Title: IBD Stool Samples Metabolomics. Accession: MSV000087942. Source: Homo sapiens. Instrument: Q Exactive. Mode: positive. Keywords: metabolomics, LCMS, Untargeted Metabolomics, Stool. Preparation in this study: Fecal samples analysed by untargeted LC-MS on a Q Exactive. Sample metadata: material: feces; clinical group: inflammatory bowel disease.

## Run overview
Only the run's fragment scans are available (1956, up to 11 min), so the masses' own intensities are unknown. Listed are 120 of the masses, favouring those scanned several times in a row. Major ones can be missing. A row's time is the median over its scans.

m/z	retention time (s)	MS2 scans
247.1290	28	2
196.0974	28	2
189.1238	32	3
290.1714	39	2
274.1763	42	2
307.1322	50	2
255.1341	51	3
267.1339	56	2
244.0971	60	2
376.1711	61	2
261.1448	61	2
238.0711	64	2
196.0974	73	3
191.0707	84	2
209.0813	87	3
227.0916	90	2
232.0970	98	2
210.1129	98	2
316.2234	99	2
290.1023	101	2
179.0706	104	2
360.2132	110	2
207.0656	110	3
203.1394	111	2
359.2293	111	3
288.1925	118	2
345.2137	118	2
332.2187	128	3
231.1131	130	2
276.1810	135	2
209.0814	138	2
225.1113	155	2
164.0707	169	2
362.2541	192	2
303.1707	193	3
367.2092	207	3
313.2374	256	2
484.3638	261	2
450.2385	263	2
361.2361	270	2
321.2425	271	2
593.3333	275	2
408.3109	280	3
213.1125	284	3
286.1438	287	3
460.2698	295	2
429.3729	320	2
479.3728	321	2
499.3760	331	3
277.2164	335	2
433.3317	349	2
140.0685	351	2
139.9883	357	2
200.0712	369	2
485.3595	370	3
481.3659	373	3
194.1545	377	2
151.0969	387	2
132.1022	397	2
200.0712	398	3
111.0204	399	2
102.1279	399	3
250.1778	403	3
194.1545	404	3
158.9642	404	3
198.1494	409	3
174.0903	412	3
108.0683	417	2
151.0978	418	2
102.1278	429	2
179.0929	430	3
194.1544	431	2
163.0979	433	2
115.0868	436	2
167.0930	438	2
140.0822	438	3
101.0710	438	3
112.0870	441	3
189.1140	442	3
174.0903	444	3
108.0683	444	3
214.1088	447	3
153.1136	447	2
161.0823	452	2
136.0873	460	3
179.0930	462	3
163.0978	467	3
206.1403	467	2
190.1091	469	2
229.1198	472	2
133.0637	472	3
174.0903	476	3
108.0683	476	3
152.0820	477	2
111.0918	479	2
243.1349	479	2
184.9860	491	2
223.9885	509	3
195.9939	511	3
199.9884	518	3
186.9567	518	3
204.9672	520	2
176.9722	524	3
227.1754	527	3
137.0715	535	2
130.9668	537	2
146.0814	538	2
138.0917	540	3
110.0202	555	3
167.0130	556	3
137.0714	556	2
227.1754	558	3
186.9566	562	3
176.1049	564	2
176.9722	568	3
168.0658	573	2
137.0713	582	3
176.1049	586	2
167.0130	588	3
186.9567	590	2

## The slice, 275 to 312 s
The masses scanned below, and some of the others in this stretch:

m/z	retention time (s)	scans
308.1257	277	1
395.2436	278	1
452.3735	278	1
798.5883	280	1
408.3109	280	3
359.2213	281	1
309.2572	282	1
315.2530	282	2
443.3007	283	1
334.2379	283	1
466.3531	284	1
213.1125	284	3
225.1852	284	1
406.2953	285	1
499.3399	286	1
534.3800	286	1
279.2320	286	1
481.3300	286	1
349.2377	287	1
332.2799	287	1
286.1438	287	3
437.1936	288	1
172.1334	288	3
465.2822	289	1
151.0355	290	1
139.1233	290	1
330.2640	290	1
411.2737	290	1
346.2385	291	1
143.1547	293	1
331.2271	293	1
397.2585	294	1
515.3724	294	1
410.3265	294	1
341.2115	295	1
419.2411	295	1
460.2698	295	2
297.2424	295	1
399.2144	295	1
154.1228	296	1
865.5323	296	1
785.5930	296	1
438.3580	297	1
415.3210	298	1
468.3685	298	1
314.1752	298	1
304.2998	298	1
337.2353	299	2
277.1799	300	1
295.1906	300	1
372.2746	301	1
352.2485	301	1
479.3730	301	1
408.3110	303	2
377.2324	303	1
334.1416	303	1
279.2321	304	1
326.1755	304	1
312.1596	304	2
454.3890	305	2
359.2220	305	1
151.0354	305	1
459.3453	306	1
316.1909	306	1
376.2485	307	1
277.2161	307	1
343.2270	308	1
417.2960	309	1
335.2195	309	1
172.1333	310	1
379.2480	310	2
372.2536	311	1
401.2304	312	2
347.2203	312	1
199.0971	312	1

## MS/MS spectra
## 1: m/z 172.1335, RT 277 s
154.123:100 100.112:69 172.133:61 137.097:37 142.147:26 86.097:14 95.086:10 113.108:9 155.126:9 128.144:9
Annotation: [M+H]+ of C9H17NO2; probably gabapentin, NCC1(CC(=O)O)CCCCC1 or a near isomer. Estimated probability 0.89.
Possible structures for C9H17NO2 [M+H]+ (probability): gabapentin, NCC1(CC(=O)O)CCCCC1 (45%); not listed (55%)
Assigned peaks: 86.097 C5H12N+ (loss of C4H6O2); 95.086 C7H11+ (loss of C2H7NO2); 100.112 C6H14N+ (loss of C3H4O2); 128.144 C8H18N+ (loss of CO2); 137.097 C9H13O+ (loss of H2O + NH3); 154.123 C9H16NO+ (loss of H2O); 172.133 C9H18NO2+ precursor

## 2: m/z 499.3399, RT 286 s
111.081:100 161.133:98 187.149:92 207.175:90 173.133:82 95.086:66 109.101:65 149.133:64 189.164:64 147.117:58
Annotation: Ion C31H47O5+, likely [M+H]+ of C31H46O5; structure open. Estimated probability 0.84.
Assigned peaks: 95.086 C7H11+; 109.101 C8H13+; 111.081 C7H11O+; 147.117 C11H15+; 149.133 C11H17+; 161.133 C12H17+; 173.133 C13H17+; 187.149 C14H19+; 189.164 C14H21+; 207.175 C14H23O+

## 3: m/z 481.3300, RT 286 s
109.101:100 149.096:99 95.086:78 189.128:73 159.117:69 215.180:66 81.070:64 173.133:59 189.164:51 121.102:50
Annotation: Best ion formula, uncertain: C29H46NaO4+. Another ion of the same compound would help confirm this. Estimated probability 0.57.
Assigned peaks: 81.070 C6H9+; 95.086 C7H11+; 109.101 C8H13+; 121.102 C9H13+; 149.096 C10H13O+; 159.117 C12H15+; 173.133 C13H17+; 189.128 C13H17O+; 189.164 C14H21+; 215.180 C16H23+

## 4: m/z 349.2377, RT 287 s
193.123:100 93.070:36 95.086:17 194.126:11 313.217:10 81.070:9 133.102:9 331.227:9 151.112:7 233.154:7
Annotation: Ion C21H33O4+, likely [M+H]+ of C21H32O4; structure open. Estimated probability 0.94.
Possible structures for C21H32O4 [M+H]+ (probability): Cannabiripsol, CCCCCc1cc(O)c2c(c1)OC(C)(C)C1CCC(C)(O)C(O)C21 (11%); CCCCCc1cc(O)c(C2C=C(C)C(O)CC2C(C)(C)O)c(O)c1 (5%); C=C(CCO)C1CCC(O)CC1c1c(O)cc(CCCCC)cc1O (4%); not listed (80%)
Assigned peaks: 81.070 C6H9+; 93.070 C7H9+; 95.086 C7H11+; 133.102 C10H13+; 151.112 C10H15O+; 193.123 C12H17O2+; 233.154 C15H21O2+; 313.217 C21H29O2+ (loss of 2 H2O); 331.227 C21H31O3+ (loss of H2O)

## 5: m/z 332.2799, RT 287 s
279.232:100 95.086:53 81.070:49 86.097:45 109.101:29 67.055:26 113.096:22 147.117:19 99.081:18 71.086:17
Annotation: Composition C18H38NO4+; not identified further. Estimated probability 1.00.
Assigned peaks: 67.055 C5H7+; 71.086 C5H11+; 81.070 C6H9+; 95.086 C7H11+; 99.081 C6H11O+; 109.101 C8H13+; 113.096 C7H13O+; 147.117 C11H15+; 279.232 C18H31O2+ (loss of 2 H2O + NH3)

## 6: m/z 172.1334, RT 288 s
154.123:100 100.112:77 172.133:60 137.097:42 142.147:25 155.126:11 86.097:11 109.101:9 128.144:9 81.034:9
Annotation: [M+H]+ of C9H17NO2; probably gabapentin, NCC1(CC(=O)O)CCCCC1 or a near isomer. Estimated probability 0.88.
Possible structures for C9H17NO2 [M+H]+ (probability): gabapentin, NCC1(CC(=O)O)CCCCC1 (45%); not listed (55%)
Assigned peaks: 81.034 C5H5O+; 86.097 C5H12N+ (loss of C4H6O2); 100.112 C6H14N+ (loss of C3H4O2); 109.101 C8H13+ (loss of CH5NO2); 128.144 C8H18N+ (loss of CO2); 137.097 C9H13O+ (loss of H2O + NH3); 154.123 C9H16NO+ (loss of H2O); 172.133 C9H18NO2+ precursor

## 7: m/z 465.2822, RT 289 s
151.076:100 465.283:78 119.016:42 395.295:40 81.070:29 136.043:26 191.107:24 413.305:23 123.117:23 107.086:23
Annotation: Best ion formula, uncertain: C24H42NaO7+. Another ion of the same compound would help confirm this. Estimated probability 0.61.
Assigned peaks: 81.070 C6H9+; 107.086 C8H11+; 123.117 C9H15+; 151.076 C9H11O2+; 191.107 C12H15O2+; 465.283 C24H42NaO7+ precursor

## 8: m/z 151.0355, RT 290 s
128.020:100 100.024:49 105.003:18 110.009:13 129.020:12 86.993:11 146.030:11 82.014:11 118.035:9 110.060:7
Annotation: Likely magnesium adduct ion: MgC5H7N2O2+. Estimated probability 0.79.

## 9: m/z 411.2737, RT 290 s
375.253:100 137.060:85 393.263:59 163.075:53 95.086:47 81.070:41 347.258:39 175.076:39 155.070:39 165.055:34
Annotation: Composition C23H39O6+; not identified further. Estimated probability 1.00. Class: Fatty Acyls.
Assigned peaks: 81.070 C6H9+; 95.086 C7H11+; 137.060 C8H9O2+; 155.070 C8H11O3+; 163.075 C10H11O2+; 165.055 C9H9O3+; 175.076 C11H11O2+; 347.258 C22H35O3+ (loss of CH2O2 + H2O); 375.253 C23H35O4+ (loss of 2 H2O); 393.263 C23H37O5+ (loss of H2O)

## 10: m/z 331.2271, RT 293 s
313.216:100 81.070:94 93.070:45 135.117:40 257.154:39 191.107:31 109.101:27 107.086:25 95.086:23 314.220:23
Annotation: Ion C21H31O3+, likely [M+H]+ of C21H30O3; structure open. Estimated probability 0.77.
Possible structures for C21H30O3 [M+H]+ (probability): CC1=CCC2C(C1)c1c(O)cc(CCCC(C)O)cc1OC2(C)C (5%); 3'-Hydroxy-THC, CCC(O)CCc1cc(O)c2c(c1)OC(C)(C)C1CCC(C)=CC21 (4%); CCCC(O)Cc1cc(O)c2c(c1)OC(C)(C)C1CC=C(C)CC21 (4%); 2''-hydroxycannabidiol, C=C(C)C1CCC(C)=CC1c1c(O)cc(CC(O)CCC)cc1O (3%); 4''-hydroxycannabidiol, C=C(C)C1CCC(C)=CC1c1c(O)cc(CCCC(C)O)cc1O (3%); not listed (81%)
Assigned peaks: 81.070 C6H9+; 93.070 C7H9+; 95.086 C7H11+; 107.086 C8H11+; 109.101 C8H13+; 135.117 C10H15+; 191.107 C12H15O2+; 257.154 C17H21O2+ (loss of C4H10O); 313.216 C21H29O2+ (loss of H2O)

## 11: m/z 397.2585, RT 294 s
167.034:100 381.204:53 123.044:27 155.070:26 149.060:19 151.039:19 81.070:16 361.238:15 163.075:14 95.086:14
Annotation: Best ion formula, uncertain: C22H37O6+. Estimated probability 0.82.
Assigned peaks: 81.070 C6H9+; 95.086 C7H11+; 123.044 C7H7O2+; 149.060 C9H9O2+; 151.039 C8H7O3+; 155.070 C8H11O3+; 163.075 C10H11O2+; 167.034 C8H7O4+; 361.238 C22H33O4+ (loss of 2 H2O)

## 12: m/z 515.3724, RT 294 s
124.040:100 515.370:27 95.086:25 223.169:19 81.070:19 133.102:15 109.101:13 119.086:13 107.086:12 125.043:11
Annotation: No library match. No confident formula. Small ions: 133.102 C10H13+, 124.040 C6H6NO2+, 119.086 C9H11+, 109.101 C8H13+, 107.086 C8H11+, 95.086 C7H11+, 81.070 C6H9+.

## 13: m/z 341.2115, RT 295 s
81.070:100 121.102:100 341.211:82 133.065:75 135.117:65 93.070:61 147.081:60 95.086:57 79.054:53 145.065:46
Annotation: Composition C22H29O3+; not identified further. Estimated probability 0.99.
Assigned peaks: 79.054 C6H7+; 81.070 C6H9+; 93.070 C7H9+; 95.086 C7H11+; 121.102 C9H13+; 133.065 C9H9O+; 135.117 C10H15+; 145.065 C10H9O+; 147.081 C10H11O+; 341.211 C22H29O3+ precursor

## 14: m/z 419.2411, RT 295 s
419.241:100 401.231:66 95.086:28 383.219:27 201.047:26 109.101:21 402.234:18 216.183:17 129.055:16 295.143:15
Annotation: Best ion formula, uncertain: C22H36NaO6+. Estimated probability 0.55.
Assigned peaks: 95.086 C7H11+; 109.101 C8H13+; 129.055 C6H9O3+; 401.231 C22H34NaO5+ (loss of H2O); 419.241 C22H36NaO6+ precursor

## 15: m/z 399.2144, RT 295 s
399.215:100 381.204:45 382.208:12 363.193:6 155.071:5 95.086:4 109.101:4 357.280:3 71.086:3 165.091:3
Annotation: Ion C22H32NaO5+, likely [M+Na]+ of C22H32O5; structure open. Estimated probability 0.94.
Possible structures for C22H32O5 [M+Na]+ (probability): 4-D4t-NeuroP, CCC=CCC=CCC=CCC1C(=O)CC(O)C1C=CC(O)CCC(=O)O (6%); CCCCCc1cc2c(c(O)c1C(=O)O)C1CC(C)(O)CCC1C(C)(C)O2 (5%); not listed (89%)
Assigned peaks: 71.086 C5H11+; 95.086 C7H11+; 109.101 C8H13+; 155.071 C8H11O3+; 165.091 C10H13O2+; 381.204 C22H30NaO4+ (loss of H2O); 399.215 C22H32NaO5+ precursor

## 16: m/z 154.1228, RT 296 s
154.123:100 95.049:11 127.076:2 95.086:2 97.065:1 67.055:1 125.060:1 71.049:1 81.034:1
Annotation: Composition C9H16NO+; not identified further. Estimated probability 1.00.
Assigned peaks: 67.055 C5H7+ (loss of C4H9NO); 71.049 C4H7O+ (loss of C5H9N); 81.034 C5H5O+ (loss of C4H11N); 95.049 C6H7O+ (loss of C3H9N); 95.086 C7H11+ (loss of C2H5NO); 97.065 C6H9O+ (loss of C3H7N); 154.123 C9H16NO+ precursor

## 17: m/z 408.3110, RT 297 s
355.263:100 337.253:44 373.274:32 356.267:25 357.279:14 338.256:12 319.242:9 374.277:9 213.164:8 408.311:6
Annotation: Tentatively 7alpha-hydroxy-3-oxo-5beta-cholan-24-oate, CC(CCC(=O)O)C1CCC2C3C(O)CC4CC(=O)CCC4(C)C3CCC12C or a related isomer (C24H38O4, [M+NH4]+). Estimated probability 0.69. Class: Steroids and steroid derivatives.
Possible structures for C24H38O4 [M+NH4]+ (probability): 7alpha-hydroxy-3-oxo-5beta-cholan-24-oate, CC(CCC(=O)O)C1CCC2C3C(O)CC4CC(=O)CCC4(C)C3CCC12C (42%); 12alpha-hydroxy-3-oxo-5beta-cholan-24-oate, CC(CCC(=O)O)C1CCC2C3CCC4CC(=O)CCC4(C)C3CC(O)C12C (24%); 3beta-Hydroxy-11-oxo-5beta-cholan-24-oic Acid, CC(CCC(=O)O)C1CCC2C3CCC4CC(O)CCC4(C)C3C(=O)CC12C (6%); CC(CCC(=O)O)C1CCC2C3CC(=O)C4CC(O)CCC4(C)C3CCC12C (5%); not listed (23%)
Assigned peaks: 213.164 C16H21+; 319.242 C24H31+; 337.253 C24H33O+; 355.263 C24H35O2+ (loss of 2 H2O + NH3); 373.274 C24H37O3+ (loss of H2O + NH3); 408.311 C24H42NO4+ precursor

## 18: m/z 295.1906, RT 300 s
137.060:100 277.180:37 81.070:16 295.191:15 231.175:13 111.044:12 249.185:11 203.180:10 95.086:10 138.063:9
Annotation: Composition C17H27O4+; not identified further. Estimated probability 0.99.
Assigned peaks: 81.070 C6H9+; 95.086 C7H11+; 111.044 C6H7O2+; 137.060 C8H9O2+; 203.180 C15H23+ (loss of C2H4O4); 231.175 C16H23O+ (loss of CH2O2 + H2O); 249.185 C16H25O2+ (loss of CH2O2); 277.180 C17H25O3+ (loss of H2O); 295.191 C17H27O4+ precursor

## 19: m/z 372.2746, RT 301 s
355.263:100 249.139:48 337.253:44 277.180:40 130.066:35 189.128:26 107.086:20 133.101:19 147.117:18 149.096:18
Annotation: Best ion formula, uncertain: C20H38NO5+. Estimated probability 0.53.
Assigned peaks: 107.086 C8H11+; 130.066 C9H8N+; 133.101 C10H13+; 147.117 C11H15+; 149.096 C10H13O+; 189.128 C13H17O+; 277.180 C17H25O3+

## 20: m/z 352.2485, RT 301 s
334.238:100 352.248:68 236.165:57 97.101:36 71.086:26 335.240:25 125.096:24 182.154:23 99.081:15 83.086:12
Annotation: Composition C20H34NO4+; not identified further. Estimated probability 0.99. Class: Fatty Acyls.
Assigned peaks: 71.086 C5H11+; 83.086 C6H11+; 97.101 C7H13+; 99.081 C6H11O+; 125.096 C8H13O+; 182.154 C11H20NO+; 236.165 C14H22NO2+; 334.238 C20H32NO3+ (loss of H2O); 352.248 C20H34NO4+ precursor

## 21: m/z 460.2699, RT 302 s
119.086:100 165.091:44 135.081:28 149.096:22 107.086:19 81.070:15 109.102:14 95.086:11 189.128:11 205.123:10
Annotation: Best ion formula, uncertain: C26H38NO6+. This scan alone may not settle the call. Estimated probability 0.70.
Assigned peaks: 81.070 C6H9+; 95.086 C7H11+; 107.086 C8H11+; 109.102 C8H13+; 119.086 C9H11+; 135.081 C9H11O+; 149.096 C10H13O+; 165.091 C10H13O2+; 189.128 C13H17O+; 205.123 C13H17O2+

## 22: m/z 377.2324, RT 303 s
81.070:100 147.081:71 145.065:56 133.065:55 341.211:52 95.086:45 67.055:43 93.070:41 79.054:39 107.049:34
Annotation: Composition C22H33O5+; not identified further. Estimated probability 1.00.
Assigned peaks: 67.055 C5H7+; 79.054 C6H7+; 81.070 C6H9+; 93.070 C7H9+; 95.086 C7H11+; 107.049 C7H7O+; 133.065 C9H9O+; 145.065 C10H9O+; 147.081 C10H11O+; 341.211 C22H29O3+ (loss of 2 H2O)

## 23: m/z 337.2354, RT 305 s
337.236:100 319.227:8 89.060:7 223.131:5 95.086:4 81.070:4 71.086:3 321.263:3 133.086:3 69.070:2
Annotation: Best ion formula, uncertain: C18H34NaO4+. This scan alone may not settle the call. Estimated probability 0.79.
Assigned peaks: 69.070 C5H9+; 71.086 C5H11+; 81.070 C6H9+; 95.086 C7H11+; 223.131 C11H20NaO3+; 337.236 C18H34NaO4+ precursor

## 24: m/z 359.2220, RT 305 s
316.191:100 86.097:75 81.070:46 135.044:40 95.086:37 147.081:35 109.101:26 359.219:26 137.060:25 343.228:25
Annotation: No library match. No confident formula. Small ions: 137.060 C8H9O2+, 109.101 C8H13+, 95.086 C7H11+, 86.097 C5H12N+, 81.070 C6H9+. Possible markers: 86.097 (leucine or isoleucine immonium).

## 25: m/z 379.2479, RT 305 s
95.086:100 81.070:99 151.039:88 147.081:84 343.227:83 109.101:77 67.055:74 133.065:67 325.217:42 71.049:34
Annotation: Ion C22H35O5+, likely [M+H]+ of C22H34O5; structure open. Estimated probability 0.93.
Assigned peaks: 67.055 C5H7+; 71.049 C4H7O+; 81.070 C6H9+; 95.086 C7H11+; 109.101 C8H13+; 133.065 C9H9O+; 147.081 C10H11O+; 151.039 C8H7O3+; 325.217 C22H29O2+ (loss of 3 H2O); 343.227 C22H31O3+ (loss of 2 H2O)

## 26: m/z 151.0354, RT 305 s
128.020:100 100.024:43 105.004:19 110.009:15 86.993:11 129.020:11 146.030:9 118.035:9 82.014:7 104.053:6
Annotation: Likely magnesium adduct ion: MgC5H7N2O2+. Estimated probability 0.79.

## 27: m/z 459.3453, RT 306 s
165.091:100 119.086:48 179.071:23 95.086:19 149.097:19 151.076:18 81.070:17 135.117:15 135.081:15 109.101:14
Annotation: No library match. Candidate ion formulas, none certain: C27H48NaO4+, score 0.12. Small ions: 151.076 C9H11O2+, 149.097 C10H13O+, 135.117 C10H15+, 135.081 C9H11O+, 119.086 C9H11+, 109.101 C8H13+, 95.086 C7H11+, 81.070 C6H9+.

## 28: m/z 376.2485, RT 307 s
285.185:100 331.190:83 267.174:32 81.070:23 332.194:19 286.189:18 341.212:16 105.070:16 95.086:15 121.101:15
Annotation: Composition C22H34NO4+; not identified further. Estimated probability 1.00.
Assigned peaks: 81.070 C6H9+; 95.086 C7H11+; 105.070 C8H9+; 121.101 C9H13+; 267.174 C19H23O+; 285.185 C19H25O2+ (loss of C3H9NO2); 331.190 C20H27O4+ (loss of C2H7N); 341.212 C22H29O3+ (loss of H2O + NH3)

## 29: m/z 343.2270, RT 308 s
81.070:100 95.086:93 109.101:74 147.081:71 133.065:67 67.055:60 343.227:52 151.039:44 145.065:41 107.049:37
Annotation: Appears at about the same time as scan 25, and together they fit one molecule, C22H34O5, as [M+H]+ there and [M+H-2H2O]+ here. So this ion is probably C22H31O3+.
Assigned peaks: 67.055 C5H7+; 81.070 C6H9+; 95.086 C7H11+; 107.049 C7H7O+; 109.101 C8H13+; 133.065 C9H9O+; 145.065 C10H9O+; 147.081 C10H11O+; 151.039 C8H7O3+; 343.227 C22H31O3+ precursor

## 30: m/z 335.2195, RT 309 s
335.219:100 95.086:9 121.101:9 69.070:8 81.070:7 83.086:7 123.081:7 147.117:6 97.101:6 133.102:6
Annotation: Composition C18H32NaO4+; not identified further. Another ion of the same compound would help confirm this. Estimated probability 0.97.
Assigned peaks: 69.070 C5H9+; 81.070 C6H9+; 83.086 C6H11+; 95.086 C7H11+; 97.101 C7H13+; 121.101 C9H13+; 123.081 C8H11O+; 133.102 C10H13+; 147.117 C11H15+; 335.219 C18H32NaO4+ precursor

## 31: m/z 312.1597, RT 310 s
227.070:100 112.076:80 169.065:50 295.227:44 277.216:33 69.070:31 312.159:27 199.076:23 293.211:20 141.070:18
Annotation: Tentatively Piperettine, O=C(C=CC=CC=Cc1ccc2c(c1)OCO2)N1CCCCC1 (C19H21NO3, [M+H]+). Estimated probability 0.53. Class: Benzodioxoles.
Possible structures for C19H21NO3 [M+H]+ (probability): Piperettine, O=C(C=CC=CC=Cc1ccc2c(c1)OCO2)N1CCCCC1 (53%); not listed (47%)
Assigned peaks: 69.070 C5H9+; 112.076 C6H10NO+; 141.070 C11H9+; 169.065 C12H9O+; 199.076 C13H11O2+; 227.070 C14H11O3+ (loss of C5H11N); 312.159 C19H22NO3+ precursor

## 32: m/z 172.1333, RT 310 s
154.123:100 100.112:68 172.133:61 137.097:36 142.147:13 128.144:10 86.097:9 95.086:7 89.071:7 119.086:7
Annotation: [M+H]+ of C9H17NO2; probably gabapentin, NCC1(CC(=O)O)CCCCC1 or a near isomer. Estimated probability 0.88.
Possible structures for C9H17NO2 [M+H]+ (probability): gabapentin, NCC1(CC(=O)O)CCCCC1 (45%); not listed (55%)
Assigned peaks: 86.097 C5H12N+ (loss of C4H6O2); 95.086 C7H11+ (loss of C2H7NO2); 100.112 C6H14N+ (loss of C3H4O2); 119.086 C9H11+ (loss of 2 H2O + NH3); 128.144 C8H18N+ (loss of CO2); 137.097 C9H13O+ (loss of H2O + NH3); 154.123 C9H16NO+ (loss of H2O); 172.133 C9H18NO2+ precursor

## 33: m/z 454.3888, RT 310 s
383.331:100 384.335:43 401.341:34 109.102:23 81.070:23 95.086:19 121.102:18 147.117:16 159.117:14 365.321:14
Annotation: [M+NH4]+ of C27H48O4; probably 5beta-cholestane-3alpha,7alpha,12alpha,26-tetrol, CC(CO)CCCC(C)C1CCC2C3C(O)CC4CC(O)CCC4(C)C3CC(O)C12C or a near isomer. Estimated probability 0.89. Class: Steroids and steroid derivatives.
Possible structures for C27H48O4 [M+NH4]+ (probability): 5beta-cholestane-3alpha,7alpha,12alpha,26-tetrol, CC(CO)CCCC(C)C1CCC2C3C(O)CC4CC(O)CCC4(C)C3CC(O)C12C (40%); 5beta-Cholestane-3alpha,7alpha,12alpha,23-tetrol, CC(C)CC(O)CC(C)C1CCC2C3C(O)CC4CC(O)CCC4(C)C3CC(O)C12C (5%); Cholestane-3,7,12,25-tetrol, CC(CCCC(C)(C)O)C1CCC2C3C(O)CC4CC(O)CCC4(C)C3CC(O)C12C (4%); 5alpha-Cholestane-3alpha,7alpha,16alpha,26-tetrol, CC(CO)CCCC(C)C1C(O)CC2C3C(O)CC4CC(O)CCC4(C)C3CCC21C (4%); 5beta-cholestane-3alpha,7alpha,12alpha,24-tetrol, CC(C)C(O)CCC(C)C1CCC2C3C(O)CC4CC(O)CCC4(C)C3CC(O)C12C (3%); not listed (44%)
Assigned peaks: 81.070 C6H9+; 95.086 C7H11+; 109.102 C8H13+; 121.102 C9H13+; 147.117 C11H15+; 159.117 C12H15+; 365.321 C27H41+; 383.331 C27H43O+; 401.341 C27H45O2+ (loss of 2 H2O + NH3)

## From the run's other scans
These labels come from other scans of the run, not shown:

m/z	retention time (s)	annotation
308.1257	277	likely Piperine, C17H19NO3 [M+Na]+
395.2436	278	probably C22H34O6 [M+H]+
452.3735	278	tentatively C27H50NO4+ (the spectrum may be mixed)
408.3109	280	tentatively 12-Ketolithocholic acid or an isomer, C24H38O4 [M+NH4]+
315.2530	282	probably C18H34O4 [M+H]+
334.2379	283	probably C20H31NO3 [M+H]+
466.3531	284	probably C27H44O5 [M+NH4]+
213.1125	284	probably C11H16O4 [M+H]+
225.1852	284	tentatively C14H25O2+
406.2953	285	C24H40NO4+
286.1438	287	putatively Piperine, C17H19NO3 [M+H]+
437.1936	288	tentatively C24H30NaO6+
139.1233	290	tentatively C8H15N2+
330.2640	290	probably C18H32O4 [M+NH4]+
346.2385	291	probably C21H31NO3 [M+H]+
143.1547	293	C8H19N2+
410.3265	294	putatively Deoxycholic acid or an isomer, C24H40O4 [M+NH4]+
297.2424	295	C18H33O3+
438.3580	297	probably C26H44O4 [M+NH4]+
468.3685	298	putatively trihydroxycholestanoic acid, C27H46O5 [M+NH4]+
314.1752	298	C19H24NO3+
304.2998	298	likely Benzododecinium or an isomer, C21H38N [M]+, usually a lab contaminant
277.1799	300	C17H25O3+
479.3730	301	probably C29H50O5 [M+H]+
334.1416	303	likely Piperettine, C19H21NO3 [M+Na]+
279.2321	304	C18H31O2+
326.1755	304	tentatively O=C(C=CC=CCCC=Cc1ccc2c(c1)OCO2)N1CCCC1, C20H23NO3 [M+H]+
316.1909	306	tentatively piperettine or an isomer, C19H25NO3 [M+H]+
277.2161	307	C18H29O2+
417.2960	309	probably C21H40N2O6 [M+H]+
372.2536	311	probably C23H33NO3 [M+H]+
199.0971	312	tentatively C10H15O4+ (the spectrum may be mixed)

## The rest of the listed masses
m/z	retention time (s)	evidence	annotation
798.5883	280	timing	probably [2M+NH4]+ of the molecule that gives 408.3109 (tentatively 12-Ketolithocholic acid or an isomer)
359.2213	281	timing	probably [M+H-2H2O]+ of the molecule that gives 395.2436 (C22H34O6)
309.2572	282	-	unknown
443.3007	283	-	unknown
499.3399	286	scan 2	probably C31H46O5 [M+H]+
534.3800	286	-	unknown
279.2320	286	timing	probably [M+H-2H2O]+ of the molecule that gives 315.2530 (C18H34O4)
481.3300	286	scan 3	tentatively C29H46NaO4+
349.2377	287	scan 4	probably C21H32O4 [M+H]+
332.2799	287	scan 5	C18H38NO4+
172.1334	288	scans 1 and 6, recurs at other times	likely gabapentin or an isomer, C9H17NO2 [M+H]+ (perhaps background, or a peak's tail)
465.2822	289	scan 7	tentatively C24H42NaO7+
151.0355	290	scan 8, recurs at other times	probably a magnesium adduct ion (perhaps background, or a peak's tail)
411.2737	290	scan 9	C23H39O6+
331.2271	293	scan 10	probably C21H30O3 [M+H]+
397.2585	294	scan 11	tentatively C22H37O6+
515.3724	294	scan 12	unknown
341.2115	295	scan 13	C22H29O3+
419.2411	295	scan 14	tentatively C22H36NaO6+
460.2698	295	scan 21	tentatively C26H38NO6+
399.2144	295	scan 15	probably C22H32O5 [M+Na]+
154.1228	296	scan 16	C9H16NO+
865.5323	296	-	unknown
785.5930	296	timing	probably [2M+H]+ of the molecule that gives 410.3265 (putatively Deoxycholic acid or an isomer)
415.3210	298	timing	probably [M+H-2H2O]+ of the molecule that gives 468.3685 (putatively trihydroxycholestanoic acid)
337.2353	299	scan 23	tentatively C18H34NaO4+
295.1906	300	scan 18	C17H27O4+
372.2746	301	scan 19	tentatively C20H38NO5+
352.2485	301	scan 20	C20H34NO4+
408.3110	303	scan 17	tentatively 7alpha-hydroxy-3-oxo-5beta-cholan-24-oate or an isomer, C24H38O4 [M+NH4]+
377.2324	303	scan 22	C22H33O5+
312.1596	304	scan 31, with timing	probably [M+H]+ of the molecule that gives 334.1416 (likely Piperettine)
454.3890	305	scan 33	likely 5beta-cholestane-3alpha,7alpha,12alpha,26-tetrol or an isomer, C27H48O4 [M+NH4]+
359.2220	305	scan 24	unknown
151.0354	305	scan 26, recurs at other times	probably a magnesium adduct ion (perhaps background, or a peak's tail)
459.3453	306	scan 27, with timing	probably [M+Na]+ of the molecule that gives 454.3890 (C27H48O4)
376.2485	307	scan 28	C22H34NO4+
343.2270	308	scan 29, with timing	probably [M+H-2H2O]+ of the molecule that gives 379.2480 (C22H34O5)
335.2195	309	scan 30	probably C18H32NaO4+
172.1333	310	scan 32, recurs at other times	likely gabapentin or an isomer, C9H17NO2 [M+H]+ (perhaps background, or a peak's tail)
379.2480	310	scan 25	probably C22H34O5 [M+H]+
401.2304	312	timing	probably [M+Na]+ of the molecule that gives 379.2480 (C22H34O5)
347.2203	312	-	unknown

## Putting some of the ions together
- At 278 s, 2 masses probably come from one molecule, C22H34O6: 395.2436 [M+H]+ and 359.2213 [M+H-2H2O]+.
- At 280 s, 2 masses probably come from one molecule, tentatively 12-Ketolithocholic acid or an isomer (C24H38O4): 408.3109 [M+NH4]+ and 798.5883 [2M+NH4]+.
- At 282 s, 2 masses probably come from one molecule, C18H34O4: 315.2530 [M+H]+ and 279.2320 [M+H-2H2O]+.
- At 294 s, 2 masses probably come from one molecule, putatively Deoxycholic acid or an isomer (C24H40O4): 410.3265 [M+NH4]+ and 785.5930 [2M+H]+.
- At 298 s, 2 masses probably come from one molecule, putatively trihydroxycholestanoic acid (C27H46O5): 468.3685 [M+NH4]+ and 415.3210 [M+H-2H2O]+.
- At 303 s, 2 masses probably come from one molecule, likely Piperettine (C19H21NO3): 334.1416 [M+Na]+ and 312.1596 [M+H]+.
- At 305 s, 2 masses probably come from one molecule, likely 5beta-cholestane-3alpha,7alpha,12alpha,26-tetrol or an isomer (C27H48O4): 454.3890 [M+NH4]+ and 459.3453 [M+Na]+.
- At 310 s, 3 masses probably come from one molecule, C22H34O5: 379.2480 [M+H]+, 401.2304 [M+Na]+ and 343.2270 [M+H-2H2O]+.